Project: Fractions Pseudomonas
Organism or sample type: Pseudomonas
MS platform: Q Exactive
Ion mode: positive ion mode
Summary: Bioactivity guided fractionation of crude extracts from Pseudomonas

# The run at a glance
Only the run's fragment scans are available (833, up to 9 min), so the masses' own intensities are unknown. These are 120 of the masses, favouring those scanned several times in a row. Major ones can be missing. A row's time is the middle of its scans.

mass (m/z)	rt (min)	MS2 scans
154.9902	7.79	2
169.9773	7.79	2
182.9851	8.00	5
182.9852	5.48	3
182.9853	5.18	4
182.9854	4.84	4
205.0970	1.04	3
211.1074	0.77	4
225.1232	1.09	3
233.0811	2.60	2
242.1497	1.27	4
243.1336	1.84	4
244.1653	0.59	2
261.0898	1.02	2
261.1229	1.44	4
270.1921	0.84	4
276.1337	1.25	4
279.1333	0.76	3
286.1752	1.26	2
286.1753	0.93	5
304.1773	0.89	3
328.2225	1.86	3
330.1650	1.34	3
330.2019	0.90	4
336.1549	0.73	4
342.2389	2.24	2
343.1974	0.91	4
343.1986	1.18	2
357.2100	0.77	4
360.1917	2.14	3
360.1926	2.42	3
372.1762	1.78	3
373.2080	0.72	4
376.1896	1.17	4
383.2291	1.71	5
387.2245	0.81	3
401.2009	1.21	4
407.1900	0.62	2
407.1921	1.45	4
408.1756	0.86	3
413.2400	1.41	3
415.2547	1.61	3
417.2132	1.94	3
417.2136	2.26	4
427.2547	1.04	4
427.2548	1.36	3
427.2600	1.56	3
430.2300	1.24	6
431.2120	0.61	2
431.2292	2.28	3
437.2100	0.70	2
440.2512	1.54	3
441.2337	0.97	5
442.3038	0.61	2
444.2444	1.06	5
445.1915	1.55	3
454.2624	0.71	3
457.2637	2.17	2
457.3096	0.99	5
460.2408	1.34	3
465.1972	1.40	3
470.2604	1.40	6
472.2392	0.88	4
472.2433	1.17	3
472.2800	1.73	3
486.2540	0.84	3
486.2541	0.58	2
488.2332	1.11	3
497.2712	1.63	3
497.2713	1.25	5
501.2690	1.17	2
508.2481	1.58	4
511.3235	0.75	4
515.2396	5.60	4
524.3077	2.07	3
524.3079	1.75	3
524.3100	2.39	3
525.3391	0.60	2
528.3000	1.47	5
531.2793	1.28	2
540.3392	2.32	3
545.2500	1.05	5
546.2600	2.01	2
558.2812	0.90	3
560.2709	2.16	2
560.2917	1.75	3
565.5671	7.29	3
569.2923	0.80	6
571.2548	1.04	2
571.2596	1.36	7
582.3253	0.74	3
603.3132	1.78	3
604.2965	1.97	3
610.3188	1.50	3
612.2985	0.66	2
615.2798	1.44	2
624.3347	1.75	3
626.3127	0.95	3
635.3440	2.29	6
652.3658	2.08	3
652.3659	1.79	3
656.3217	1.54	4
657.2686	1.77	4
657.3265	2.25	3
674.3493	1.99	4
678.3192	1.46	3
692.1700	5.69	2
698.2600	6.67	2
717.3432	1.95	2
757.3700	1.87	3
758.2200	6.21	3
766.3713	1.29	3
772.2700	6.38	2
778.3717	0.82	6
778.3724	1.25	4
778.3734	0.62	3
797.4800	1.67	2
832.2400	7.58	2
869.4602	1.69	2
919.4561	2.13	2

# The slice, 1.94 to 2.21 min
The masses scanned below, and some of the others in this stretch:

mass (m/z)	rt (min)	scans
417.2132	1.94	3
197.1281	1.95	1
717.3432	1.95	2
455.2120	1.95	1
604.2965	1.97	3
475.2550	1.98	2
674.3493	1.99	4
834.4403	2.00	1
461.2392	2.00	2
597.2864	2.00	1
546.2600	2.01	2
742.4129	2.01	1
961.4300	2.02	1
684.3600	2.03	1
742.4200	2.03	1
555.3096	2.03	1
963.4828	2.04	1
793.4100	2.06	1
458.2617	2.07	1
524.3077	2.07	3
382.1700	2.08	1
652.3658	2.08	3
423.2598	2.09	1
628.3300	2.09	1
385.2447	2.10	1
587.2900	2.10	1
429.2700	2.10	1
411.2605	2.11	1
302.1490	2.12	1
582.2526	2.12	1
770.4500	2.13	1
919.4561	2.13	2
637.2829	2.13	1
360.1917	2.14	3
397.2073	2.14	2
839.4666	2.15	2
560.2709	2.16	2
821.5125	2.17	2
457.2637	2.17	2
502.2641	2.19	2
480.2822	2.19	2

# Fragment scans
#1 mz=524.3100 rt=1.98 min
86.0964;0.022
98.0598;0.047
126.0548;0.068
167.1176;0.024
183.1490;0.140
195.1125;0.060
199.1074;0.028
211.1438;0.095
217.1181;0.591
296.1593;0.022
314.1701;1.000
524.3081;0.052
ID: C25H42N5O7+; most likely C25H41N5O7 as [M+H]+. No structure assigned. (p = 1.00).
Structure candidates for C25H41N5O7 [M+H]+, most likely first:
CCC(C)C(NC(=O)C1CCCN1)C(=O)N1CCCC1C(=O)N1CCCC1C(=O)NC(C(=O)O)C(C)O (in silico) (0.16)
CC(C)CC(NC(=O)C1CCCN1)C(=O)N1CCCC1C(=O)N1CCCC1C(=O)NC(C(=O)O)C(C)O (in silico) (0.08)
not listed (0.76)
Peaks:
524.3081 C25H42N5O7+ (precursor)
314.1701 C14H24N3O5+
217.1181 C9H17N2O4+
211.1438 C11H19N2O2+
195.1125 C10H15N2O2+
183.1490 C10H19N2O+
126.0548 C6H8NO2+
98.0598 C5H8NO+

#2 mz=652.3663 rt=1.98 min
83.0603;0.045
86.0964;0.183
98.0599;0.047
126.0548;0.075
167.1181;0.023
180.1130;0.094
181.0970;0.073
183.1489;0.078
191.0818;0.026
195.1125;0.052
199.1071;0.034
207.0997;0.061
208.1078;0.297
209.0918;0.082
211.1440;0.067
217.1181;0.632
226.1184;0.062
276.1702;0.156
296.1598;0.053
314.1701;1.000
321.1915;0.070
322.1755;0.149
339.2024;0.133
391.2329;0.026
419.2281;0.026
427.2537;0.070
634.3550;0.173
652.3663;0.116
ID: C30H50N7O9+; most likely C30H49N7O9 as [M+H]+. No structure assigned. (p = 0.98).
Structure candidates for C30H49N7O9 [M+H]+, most likely first:
CC(C)CC(NC(=O)C1CCCN1C(=O)C(N)CCC(N)=O)C(=O)N1CCCC1C(=O)N1CCCC1C(=O)NC(C(=O)O)C(C)O (in silico) (0.16)
not listed (0.84)
Peaks:
652.3663 C30H50N7O9+ (precursor)
634.3550 C30H48N7O8+ (H2O lost)
276.1702 C15H22N3O2+
226.1184 C10H16N3O3+
211.1440 C11H19N2O2+
209.0918 C10H13N2O3+
208.1078 C10H14N3O2+
195.1125 C10H15N2O2+
183.1489 C10H19N2O+
181.0970 C9H13N2O2+
180.1130 C9H14N3O+
126.0548 C6H8NO2+
98.0599 C5H8NO+
86.0964 C5H12N+
83.0603 C4H7N2+

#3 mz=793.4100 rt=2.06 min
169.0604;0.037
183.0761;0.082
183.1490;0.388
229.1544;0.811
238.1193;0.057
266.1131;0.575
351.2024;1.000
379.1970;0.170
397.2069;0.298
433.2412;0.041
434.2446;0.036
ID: Ion formula C36H57N8O12+; adduct and structure open. (p = 0.93).
Structure candidates for C18H28N4O6 [2M+H]+, most likely first:
CCC(C)C(NC(=O)C1CCCN1C(=O)CNC(=O)C1CCC(=O)N1)C(=O)O (in silico) (0.19)
CC(C)CC(NC(=O)C1CCCN1C(=O)CNC(=O)C1CCC(=O)N1)C(=O)O (in silico) (0.03)
not listed (0.78)
Peaks:
238.1193 C11H16N3O3+
229.1544 C11H21N2O3+
183.1490 C10H19N2O+
183.0761 C8H11N2O3+

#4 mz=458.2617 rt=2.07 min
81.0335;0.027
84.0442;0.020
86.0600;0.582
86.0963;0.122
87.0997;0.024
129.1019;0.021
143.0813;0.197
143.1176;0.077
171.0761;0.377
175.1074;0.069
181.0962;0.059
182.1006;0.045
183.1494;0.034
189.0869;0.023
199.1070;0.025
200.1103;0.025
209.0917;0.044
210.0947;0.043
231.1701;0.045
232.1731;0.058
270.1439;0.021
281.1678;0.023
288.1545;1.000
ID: C20H36N5O7+; most likely C20H35N5O7 as [M+H]+. No structure assigned. (p = 0.98).
Peaks:
288.1545 C12H22N3O5+ (C8H14N2O2 lost)
231.1701 C11H23N2O3+
209.0917 C10H13N2O3+
181.0962 C9H13N2O2+
175.1074 C7H15N2O3+
171.0761 C7H11N2O3+
143.1176 C7H15N2O+
143.0813 C6H11N2O2+
86.0963 C5H12N+
86.0600 C4H8NO+

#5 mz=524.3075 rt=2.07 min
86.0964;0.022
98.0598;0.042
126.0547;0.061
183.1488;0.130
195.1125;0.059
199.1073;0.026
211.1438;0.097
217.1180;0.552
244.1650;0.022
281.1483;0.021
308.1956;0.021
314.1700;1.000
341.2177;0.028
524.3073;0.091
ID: C25H42N5O7+; most likely C25H41N5O7 as [M+H]+. No structure assigned. (p = 1.00).
Structure candidates for C25H41N5O7 [M+H]+, most likely first:
CCC(C)C(NC(=O)C1CCCN1)C(=O)N1CCCC1C(=O)N1CCCC1C(=O)NC(C(=O)O)C(C)O (in silico) (0.16)
CC(C)CC(NC(=O)C1CCCN1)C(=O)N1CCCC1C(=O)N1CCCC1C(=O)NC(C(=O)O)C(C)O (in silico) (0.08)
not listed (0.76)
Peaks:
524.3073 C25H42N5O7+ (precursor)
314.1700 C14H24N3O5+
217.1180 C9H17N2O4+
211.1438 C11H19N2O2+
195.1125 C10H15N2O2+
183.1488 C10H19N2O+
126.0547 C6H8NO2+
98.0598 C5H8NO+

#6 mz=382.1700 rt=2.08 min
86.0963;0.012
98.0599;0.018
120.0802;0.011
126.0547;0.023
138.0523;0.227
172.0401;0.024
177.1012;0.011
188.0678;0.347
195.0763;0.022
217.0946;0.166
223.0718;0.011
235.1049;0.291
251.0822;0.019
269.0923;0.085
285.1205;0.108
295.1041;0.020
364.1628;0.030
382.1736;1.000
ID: [M+Na]+ of C19H25N3O4; a weak lead is Pro-Pro-Phe, O=C(O)C(Cc1ccccc1)NC(=O)C1CCCN1C(=O)C1CCCN1 or something close to it. (p = 0.53).
Peaks:
382.1736 C19H25N3NaO4+ (precursor)
364.1628 C19H23N3NaO3+ (H2O lost)
295.1041 C15H16N2NaO3+ (C4H9NO lost)
285.1205 C14H18N2NaO3+ (C5H7NO lost)
235.1049 C10H16N2NaO3+ (C9H9NO lost)
217.0946 C10H14N2NaO2+ (C9H11NO2 lost)
172.0401 C10H6NO2+
138.0523 C5H9NNaO2+
126.0547 C6H8NO2+
98.0599 C5H8NO+

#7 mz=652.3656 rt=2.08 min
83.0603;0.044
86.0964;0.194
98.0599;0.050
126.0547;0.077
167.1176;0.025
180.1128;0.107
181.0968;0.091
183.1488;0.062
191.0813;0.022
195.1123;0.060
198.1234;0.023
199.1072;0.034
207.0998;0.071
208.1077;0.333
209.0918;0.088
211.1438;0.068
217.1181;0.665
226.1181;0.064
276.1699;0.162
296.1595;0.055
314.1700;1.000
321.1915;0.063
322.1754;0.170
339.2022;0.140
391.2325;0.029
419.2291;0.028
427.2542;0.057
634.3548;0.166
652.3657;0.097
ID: C30H50N7O9+; most likely C30H49N7O9 as [M+H]+. No structure assigned. (p = 0.98).
Structure candidates for C30H49N7O9 [M+H]+, most likely first:
CC(C)CC(NC(=O)C1CCCN1C(=O)C(N)CCC(N)=O)C(=O)N1CCCC1C(=O)N1CCCC1C(=O)NC(C(=O)O)C(C)O (in silico) (0.16)
not listed (0.84)
Peaks:
652.3657 C30H50N7O9+ (precursor)
634.3548 C30H48N7O8+ (H2O lost)
427.2542 C20H35N4O6+
276.1699 C15H22N3O2+
226.1181 C10H16N3O3+
211.1438 C11H19N2O2+
209.0918 C10H13N2O3+
208.1077 C10H14N3O2+
195.1123 C10H15N2O2+
183.1488 C10H19N2O+
181.0968 C9H13N2O2+
180.1128 C9H14N3O+
126.0547 C6H8NO2+
98.0599 C5H8NO+
86.0964 C5H12N+
83.0603 C4H7N2+

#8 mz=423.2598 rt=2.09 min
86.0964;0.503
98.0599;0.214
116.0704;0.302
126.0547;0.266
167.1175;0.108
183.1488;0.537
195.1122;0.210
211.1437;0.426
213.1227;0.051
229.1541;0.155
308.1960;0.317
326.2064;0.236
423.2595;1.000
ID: C21H35N4O5+; most likely C21H34N4O5 as [M+H]+. No structure assigned. (p = 0.78).
Structure candidates for C21H34N4O5 [M+H]+, most likely first:
CC(C)CC(NC(=O)C1CCCN1C(=O)C1CCCN1)C(=O)N1CCCC1C(=O)O (0.10)
CCC(C)C(NC(=O)C1CCCN1C(=O)C1CCCN1)C(=O)N1CCCC1C(=O)O (in silico) (0.07)
not listed (0.83)
Peaks:
423.2595 C21H35N4O5+ (precursor)
326.2064 C16H28N3O4+ (C5H7NO lost)
308.1960 C16H26N3O3+ (C5H9NO2 lost)
229.1541 C11H21N2O3+ (C10H14N2O2 lost)
213.1227 C10H17N2O3+
211.1437 C11H19N2O2+
195.1122 C10H15N2O2+
183.1488 C10H19N2O+
167.1175 C9H15N2O+
126.0547 C6H8NO2+
116.0704 C5H10NO2+
98.0599 C5H8NO+
86.0964 C5H12N+

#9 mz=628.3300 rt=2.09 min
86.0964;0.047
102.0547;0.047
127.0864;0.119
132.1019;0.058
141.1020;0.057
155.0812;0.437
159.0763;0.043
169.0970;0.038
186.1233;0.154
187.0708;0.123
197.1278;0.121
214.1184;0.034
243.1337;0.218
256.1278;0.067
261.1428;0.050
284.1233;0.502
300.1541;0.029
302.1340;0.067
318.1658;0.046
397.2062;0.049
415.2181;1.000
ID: C27H46N7O10+; most likely C27H45N7O10 as [M+H]+. No structure assigned. (p = 0.97).
Structure candidates for C27H45N7O10 [M+H]+, most likely first:
CCC(C)C(NC(=O)C(CCC(=O)O)NC(=O)CNC(=O)C1CCCN1C(=O)C(NC(=O)C(N)CC(N)=O)C(C)C)C(=O)O (in silico) (0.08)
CC(C)CC(NC(=O)C(CCC(=O)O)NC(=O)CNC(=O)C1CCCN1C(=O)C(NC(=O)C(N)CC(N)=O)C(C)C)C(=O)O (in silico) (0.03)
not listed (0.89)
Peaks:
415.2181 C18H31N4O7+
256.1278 C11H18N3O4+
197.1278 C10H17N2O2+
187.0708 C7H11N2O4+
186.1233 C8H16N3O2+
159.0763 C6H11N2O3+
155.0812 C7H11N2O2+
141.1020 C7H13N2O+
132.1019 C6H14NO2+
127.0864 C6H11N2O+
102.0547 C4H8NO2+
86.0964 C5H12N+

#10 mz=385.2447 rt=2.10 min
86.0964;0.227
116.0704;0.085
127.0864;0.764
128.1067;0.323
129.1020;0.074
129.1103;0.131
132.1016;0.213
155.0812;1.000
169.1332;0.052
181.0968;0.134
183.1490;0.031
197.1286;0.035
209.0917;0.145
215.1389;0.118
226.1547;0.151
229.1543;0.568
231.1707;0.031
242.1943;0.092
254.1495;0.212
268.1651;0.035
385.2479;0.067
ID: C18H33N4O5+; most likely C18H32N4O5 as [M+H]+. No structure assigned. (p = 0.99).
Structure candidates for C18H32N4O5 [M+H]+, most likely first:
CC(C)CC(NC(=O)C(NC(=O)C1CCCN1C(=O)CN)C(C)C)C(=O)O (in silico) (0.08)
CCC(C)C(NC(=O)C(NC(=O)C1CCCN1C(=O)CN)C(C)C)C(=O)O (in silico) (0.05)
not listed (0.87)
Peaks:
385.2479 C18H33N4O5+ (precursor)
254.1495 C12H20N3O3+ (C6H13NO2 lost)
229.1543 C11H21N2O3+ (C7H12N2O2 lost)
226.1547 C11H20N3O2+ (C7H13NO3 lost)
215.1389 C10H19N2O3+ (C8H14N2O2 lost)
209.0917 C10H13N2O3+ (C8H20N2O2 lost)
181.0968 C9H13N2O2+
169.1332 C9H17N2O+
155.0812 C7H11N2O2+
132.1016 C6H14NO2+
129.1020 C6H13N2O+
128.1067 C7H14NO+
127.0864 C6H11N2O+
116.0704 C5H10NO2+
86.0964 C5H12N+

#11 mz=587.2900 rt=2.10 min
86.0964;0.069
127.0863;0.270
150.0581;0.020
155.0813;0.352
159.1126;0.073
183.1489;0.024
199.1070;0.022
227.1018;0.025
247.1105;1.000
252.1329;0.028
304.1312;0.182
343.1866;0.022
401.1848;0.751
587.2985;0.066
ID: C25H43N6O8S+; most likely C25H42N6O8S as [M+H]+. No structure assigned. (p = 0.85).
Peaks:
401.1848 C17H29N4O5S+ (C8H14N2O3 lost)
159.1126 C7H15N2O2+
155.0813 C7H11N2O2+
127.0863 C6H11N2O+
86.0964 C5H12N+

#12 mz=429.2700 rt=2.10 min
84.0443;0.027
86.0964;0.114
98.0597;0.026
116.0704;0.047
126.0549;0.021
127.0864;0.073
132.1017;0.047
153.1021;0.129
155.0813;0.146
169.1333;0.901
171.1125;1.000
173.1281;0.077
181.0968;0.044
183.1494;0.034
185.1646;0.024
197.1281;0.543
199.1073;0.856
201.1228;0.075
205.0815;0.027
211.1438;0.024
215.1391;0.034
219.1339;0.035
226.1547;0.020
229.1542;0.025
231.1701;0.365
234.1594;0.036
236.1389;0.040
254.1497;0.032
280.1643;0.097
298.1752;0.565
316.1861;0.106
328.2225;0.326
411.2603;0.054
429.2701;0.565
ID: Ion formula C20H37N4O6+; adduct and structure open. (p = 1.00).
Peaks:
429.2701 C20H37N4O6+ (precursor)
411.2603 C20H35N4O5+ (H2O lost)
328.2225 C16H30N3O4+ (C4H7NO2 lost)
316.1861 C14H26N3O5+ (C6H11NO lost)
298.1752 C14H24N3O4+ (C6H13NO2 lost)
280.1643 C14H22N3O3+ (C6H15NO3 lost)
231.1701 C11H23N2O3+ (C9H14N2O3 lost)
201.1228 C9H17N2O3+
199.1073 C9H15N2O3+
197.1281 C10H17N2O2+
181.0968 C9H13N2O2+
173.1281 C8H17N2O2+
171.1125 C8H15N2O2+
169.1333 C9H17N2O+
155.0813 C7H11N2O2+
153.1021 C8H13N2O+
132.1017 C6H14NO2+
127.0864 C6H11N2O+
116.0704 C5H10NO2+
86.0964 C5H12N+

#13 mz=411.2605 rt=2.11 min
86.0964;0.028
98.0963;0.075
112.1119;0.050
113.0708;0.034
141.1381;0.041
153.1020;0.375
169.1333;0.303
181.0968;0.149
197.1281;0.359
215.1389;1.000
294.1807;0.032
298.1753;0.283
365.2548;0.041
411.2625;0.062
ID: C20H35N4O5+; most likely C20H34N4O5 as [M+H]+. No structure assigned. (p = 0.96). Class: Polypeptides.
Peaks:
411.2625 C20H35N4O5+ (precursor)
365.2548 C19H33N4O3+ (CH2O2 lost)
298.1753 C14H24N3O4+ (C6H11NO lost)
215.1389 C10H19N2O3+ (C10H16N2O2 lost)
197.1281 C10H17N2O2+
181.0968 C9H13N2O2+
169.1333 C9H17N2O+
153.1020 C8H13N2O+
141.1381 C8H17N2+
112.1119 C7H14N+
98.0963 C6H12N+

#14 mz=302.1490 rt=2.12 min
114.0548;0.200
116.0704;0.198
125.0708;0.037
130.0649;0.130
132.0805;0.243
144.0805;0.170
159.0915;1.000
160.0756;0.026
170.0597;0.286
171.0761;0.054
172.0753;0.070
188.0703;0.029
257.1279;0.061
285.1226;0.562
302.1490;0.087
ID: Putatively trp-pro (C16H19N3O3, [M+H]+): NC(Cc1c[nH]c2ccccc12)C(=O)N1CCCC1C(=O)O.
Peaks:
302.1490 C16H20N3O3+ (precursor)
285.1226 C16H17N2O3+ (NH3 lost)
257.1279 C15H17N2O2+ (CH3NO lost)
170.0597 C11H8NO+ (C5H12N2O2 lost)
159.0915 C10H11N2+ tryptophan immonium
144.0805 C10H10N+ (C6H10N2O3 lost)
132.0805 C9H10N+ (C7H10N2O3 lost)

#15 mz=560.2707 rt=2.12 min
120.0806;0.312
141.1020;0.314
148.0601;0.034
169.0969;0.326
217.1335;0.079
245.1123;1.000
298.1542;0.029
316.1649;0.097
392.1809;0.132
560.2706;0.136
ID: Likely CC(N)C(=O)N1CCCC1C(=O)NC(Cc1ccccc1)C(=O)N1CCCC1C(=O)NC(CCC(=O)O)C(=O)O or a close isomer (C27H37N5O8, [M+H]+). (p = 0.77).
Peaks:
560.2706 C27H38N5O8+ (precursor)
392.1809 C19H26N3O6+ (C8H12N2O2 lost)
316.1649 C17H22N3O3+
245.1123 C10H17N2O5+
217.1335 C13H17N2O+
169.0969 C8H13N2O2+
141.1020 C7H13N2O+
120.0806 C8H10N+

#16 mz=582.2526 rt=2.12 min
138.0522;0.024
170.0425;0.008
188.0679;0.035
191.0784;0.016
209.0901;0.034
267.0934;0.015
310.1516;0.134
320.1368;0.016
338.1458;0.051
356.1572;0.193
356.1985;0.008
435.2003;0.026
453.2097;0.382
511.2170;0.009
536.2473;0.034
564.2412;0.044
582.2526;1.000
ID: Elutes with scan 15, and together they fit one molecule, C27H37N5O8, as [M+H]+ there and [M+Na]+ here. Likely CC(N)C(=O)N1CCCC1C(=O)NC(Cc1ccccc1)C(=O)N1CCCC1C(=O)NC(CCC(=O)O)C(=O)O or a close isomer (C27H37N5O8, [M+Na]+). (p = 0.74).
Peaks:
582.2526 C27H37N5NaO8+ (precursor)
564.2412 C27H35N5NaO7+ (H2O lost)
536.2473 C26H35N5NaO6+ (CH2O2 lost)
453.2097 C22H30N4NaO5+ (C5H7NO3 lost)
188.0679 C9H11NNaO2+
138.0522 C5H9NNaO2+

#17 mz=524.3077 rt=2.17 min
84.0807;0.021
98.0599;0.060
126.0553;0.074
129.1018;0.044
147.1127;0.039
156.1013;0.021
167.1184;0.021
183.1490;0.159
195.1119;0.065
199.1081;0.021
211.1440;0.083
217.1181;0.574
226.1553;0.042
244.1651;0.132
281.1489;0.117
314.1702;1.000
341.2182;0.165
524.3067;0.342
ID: C25H42N5O7+; most likely C25H41N5O7 as [M+H]+. No structure assigned. (p = 0.97).
Structure candidates for C25H41N5O7 [M+H]+, most likely first:
CCC(C)C(NC(=O)C1CCCN1)C(=O)N1CCCC1C(=O)N1CCCC1C(=O)NC(C(=O)O)C(C)O (in silico) (0.16)
CC(C)CC(NC(=O)C1CCCN1)C(=O)N1CCCC1C(=O)N1CCCC1C(=O)NC(C(=O)O)C(C)O (in silico) (0.08)
not listed (0.76)
Peaks:
524.3067 C25H42N5O7+ (precursor)
341.2182 C16H29N4O4+ (C9H13NO3 lost)
314.1702 C14H24N3O5+
281.1489 C14H21N2O4+
244.1651 C11H22N3O3+
226.1553 C11H20N3O2+
217.1181 C9H17N2O4+
211.1440 C11H19N2O2+
195.1119 C10H15N2O2+
183.1490 C10H19N2O+
129.1018 C6H13N2O+
126.0553 C6H8NO2+
98.0599 C5H8NO+

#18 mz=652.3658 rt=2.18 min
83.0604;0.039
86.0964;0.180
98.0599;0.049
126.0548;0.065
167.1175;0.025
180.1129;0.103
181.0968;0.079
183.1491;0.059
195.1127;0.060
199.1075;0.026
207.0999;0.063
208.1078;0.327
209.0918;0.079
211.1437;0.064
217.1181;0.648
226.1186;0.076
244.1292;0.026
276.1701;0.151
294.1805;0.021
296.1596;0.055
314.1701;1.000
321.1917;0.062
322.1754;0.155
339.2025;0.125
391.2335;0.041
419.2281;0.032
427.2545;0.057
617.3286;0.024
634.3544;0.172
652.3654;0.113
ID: C30H50N7O9+; most likely C30H49N7O9 as [M+H]+. No structure assigned. (p = 0.98).
Structure candidates for C30H49N7O9 [M+H]+, most likely first:
CC(C)CC(NC(=O)C1CCCN1C(=O)C(N)CCC(N)=O)C(=O)N1CCCC1C(=O)N1CCCC1C(=O)NC(C(=O)O)C(C)O (in silico) (0.16)
not listed (0.84)
Peaks:
652.3654 C30H50N7O9+ (precursor)
634.3544 C30H48N7O8+ (H2O lost)
427.2545 C20H35N4O6+
276.1701 C15H22N3O2+
226.1186 C10H16N3O3+
211.1437 C11H19N2O2+
209.0918 C10H13N2O3+
208.1078 C10H14N3O2+
195.1127 C10H15N2O2+
183.1491 C10H19N2O+
181.0968 C9H13N2O2+
180.1129 C9H14N3O+
126.0548 C6H8NO2+
98.0599 C5H8NO+
86.0964 C5H12N+

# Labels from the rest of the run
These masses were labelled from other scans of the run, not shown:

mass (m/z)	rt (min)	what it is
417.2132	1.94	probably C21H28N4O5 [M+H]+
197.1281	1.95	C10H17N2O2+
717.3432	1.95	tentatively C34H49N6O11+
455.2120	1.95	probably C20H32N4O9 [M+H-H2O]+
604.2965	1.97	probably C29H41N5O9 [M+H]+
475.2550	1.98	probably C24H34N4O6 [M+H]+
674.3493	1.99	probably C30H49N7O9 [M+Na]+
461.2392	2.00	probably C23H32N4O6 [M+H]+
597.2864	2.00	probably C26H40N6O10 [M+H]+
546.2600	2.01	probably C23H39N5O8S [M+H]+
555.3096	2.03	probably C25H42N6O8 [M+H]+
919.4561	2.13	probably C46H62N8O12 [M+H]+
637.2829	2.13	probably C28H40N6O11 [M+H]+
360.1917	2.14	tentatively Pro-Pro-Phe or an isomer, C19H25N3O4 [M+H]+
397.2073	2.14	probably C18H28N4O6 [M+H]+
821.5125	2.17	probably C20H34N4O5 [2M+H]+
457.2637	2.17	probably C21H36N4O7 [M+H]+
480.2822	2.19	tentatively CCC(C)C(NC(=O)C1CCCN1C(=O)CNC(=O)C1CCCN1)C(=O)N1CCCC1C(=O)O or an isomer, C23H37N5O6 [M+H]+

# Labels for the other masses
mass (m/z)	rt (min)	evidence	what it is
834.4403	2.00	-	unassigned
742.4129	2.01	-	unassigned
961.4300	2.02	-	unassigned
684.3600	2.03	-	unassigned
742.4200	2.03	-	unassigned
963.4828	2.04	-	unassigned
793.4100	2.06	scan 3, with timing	probably [2M+H]+ of the molecule that gives 397.2073 (C18H28N4O6)
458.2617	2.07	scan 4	probably C20H35N5O7 [M+H]+
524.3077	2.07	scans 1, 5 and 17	probably C25H41N5O7 [M+H]+
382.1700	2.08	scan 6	tentatively Pro-Pro-Phe or an isomer, C19H25N3O4 [M+Na]+
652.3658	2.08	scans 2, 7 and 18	probably C30H49N7O9 [M+H]+
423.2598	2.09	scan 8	probably C21H34N4O5 [M+H]+
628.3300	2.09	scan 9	probably C27H45N7O10 [M+H]+
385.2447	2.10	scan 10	probably C18H32N4O5 [M+H]+
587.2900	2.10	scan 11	probably C25H42N6O8S [M+H]+
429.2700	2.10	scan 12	C20H37N4O6+
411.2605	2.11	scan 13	probably C20H34N4O5 [M+H]+
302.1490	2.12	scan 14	putatively trp-pro, C16H19N3O3 [M+H]+
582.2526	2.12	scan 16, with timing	probably [M+Na]+ of the molecule that gives 560.2709 (C27H37N5O8)
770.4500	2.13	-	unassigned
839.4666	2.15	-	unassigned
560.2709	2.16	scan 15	likely CC(N)C(=O)N1CCCC1C(=O)NC(Cc1ccccc1)C(=O)N1CCCC1C(=O)NC(CCC(=O)O)C(=O)O or an isomer, C27H37N5O8 [M+H]+
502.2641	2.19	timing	probably [M+Na]+ of the molecule that gives 480.2822 (C23H37N5O6)

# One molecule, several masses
- At 2.14 min, 2 masses probably come from one molecule, C18H28N4O6: 397.2073 [M+H]+ and 793.4100 [2M+H]+.
- At 2.16 min, 2 masses probably come from one molecule, likely CC(N)C(=O)N1CCCC1C(=O)NC(Cc1ccccc1)C(=O)N1CCCC1C(=O)NC(CCC(=O)O)C(=O)O or an isomer (C27H37N5O8): 560.2709 [M+H]+ and 582.2526 [M+Na]+.
- At 2.19 min, 2 masses probably come from one molecule, tentatively CCC(C)C(NC(=O)C1CCCN1C(=O)CNC(=O)C1CCCN1)C(=O)N1CCCC1C(=O)O or an isomer (C23H37N5O6): 480.2822 [M+H]+ and 502.2641 [M+Na]+.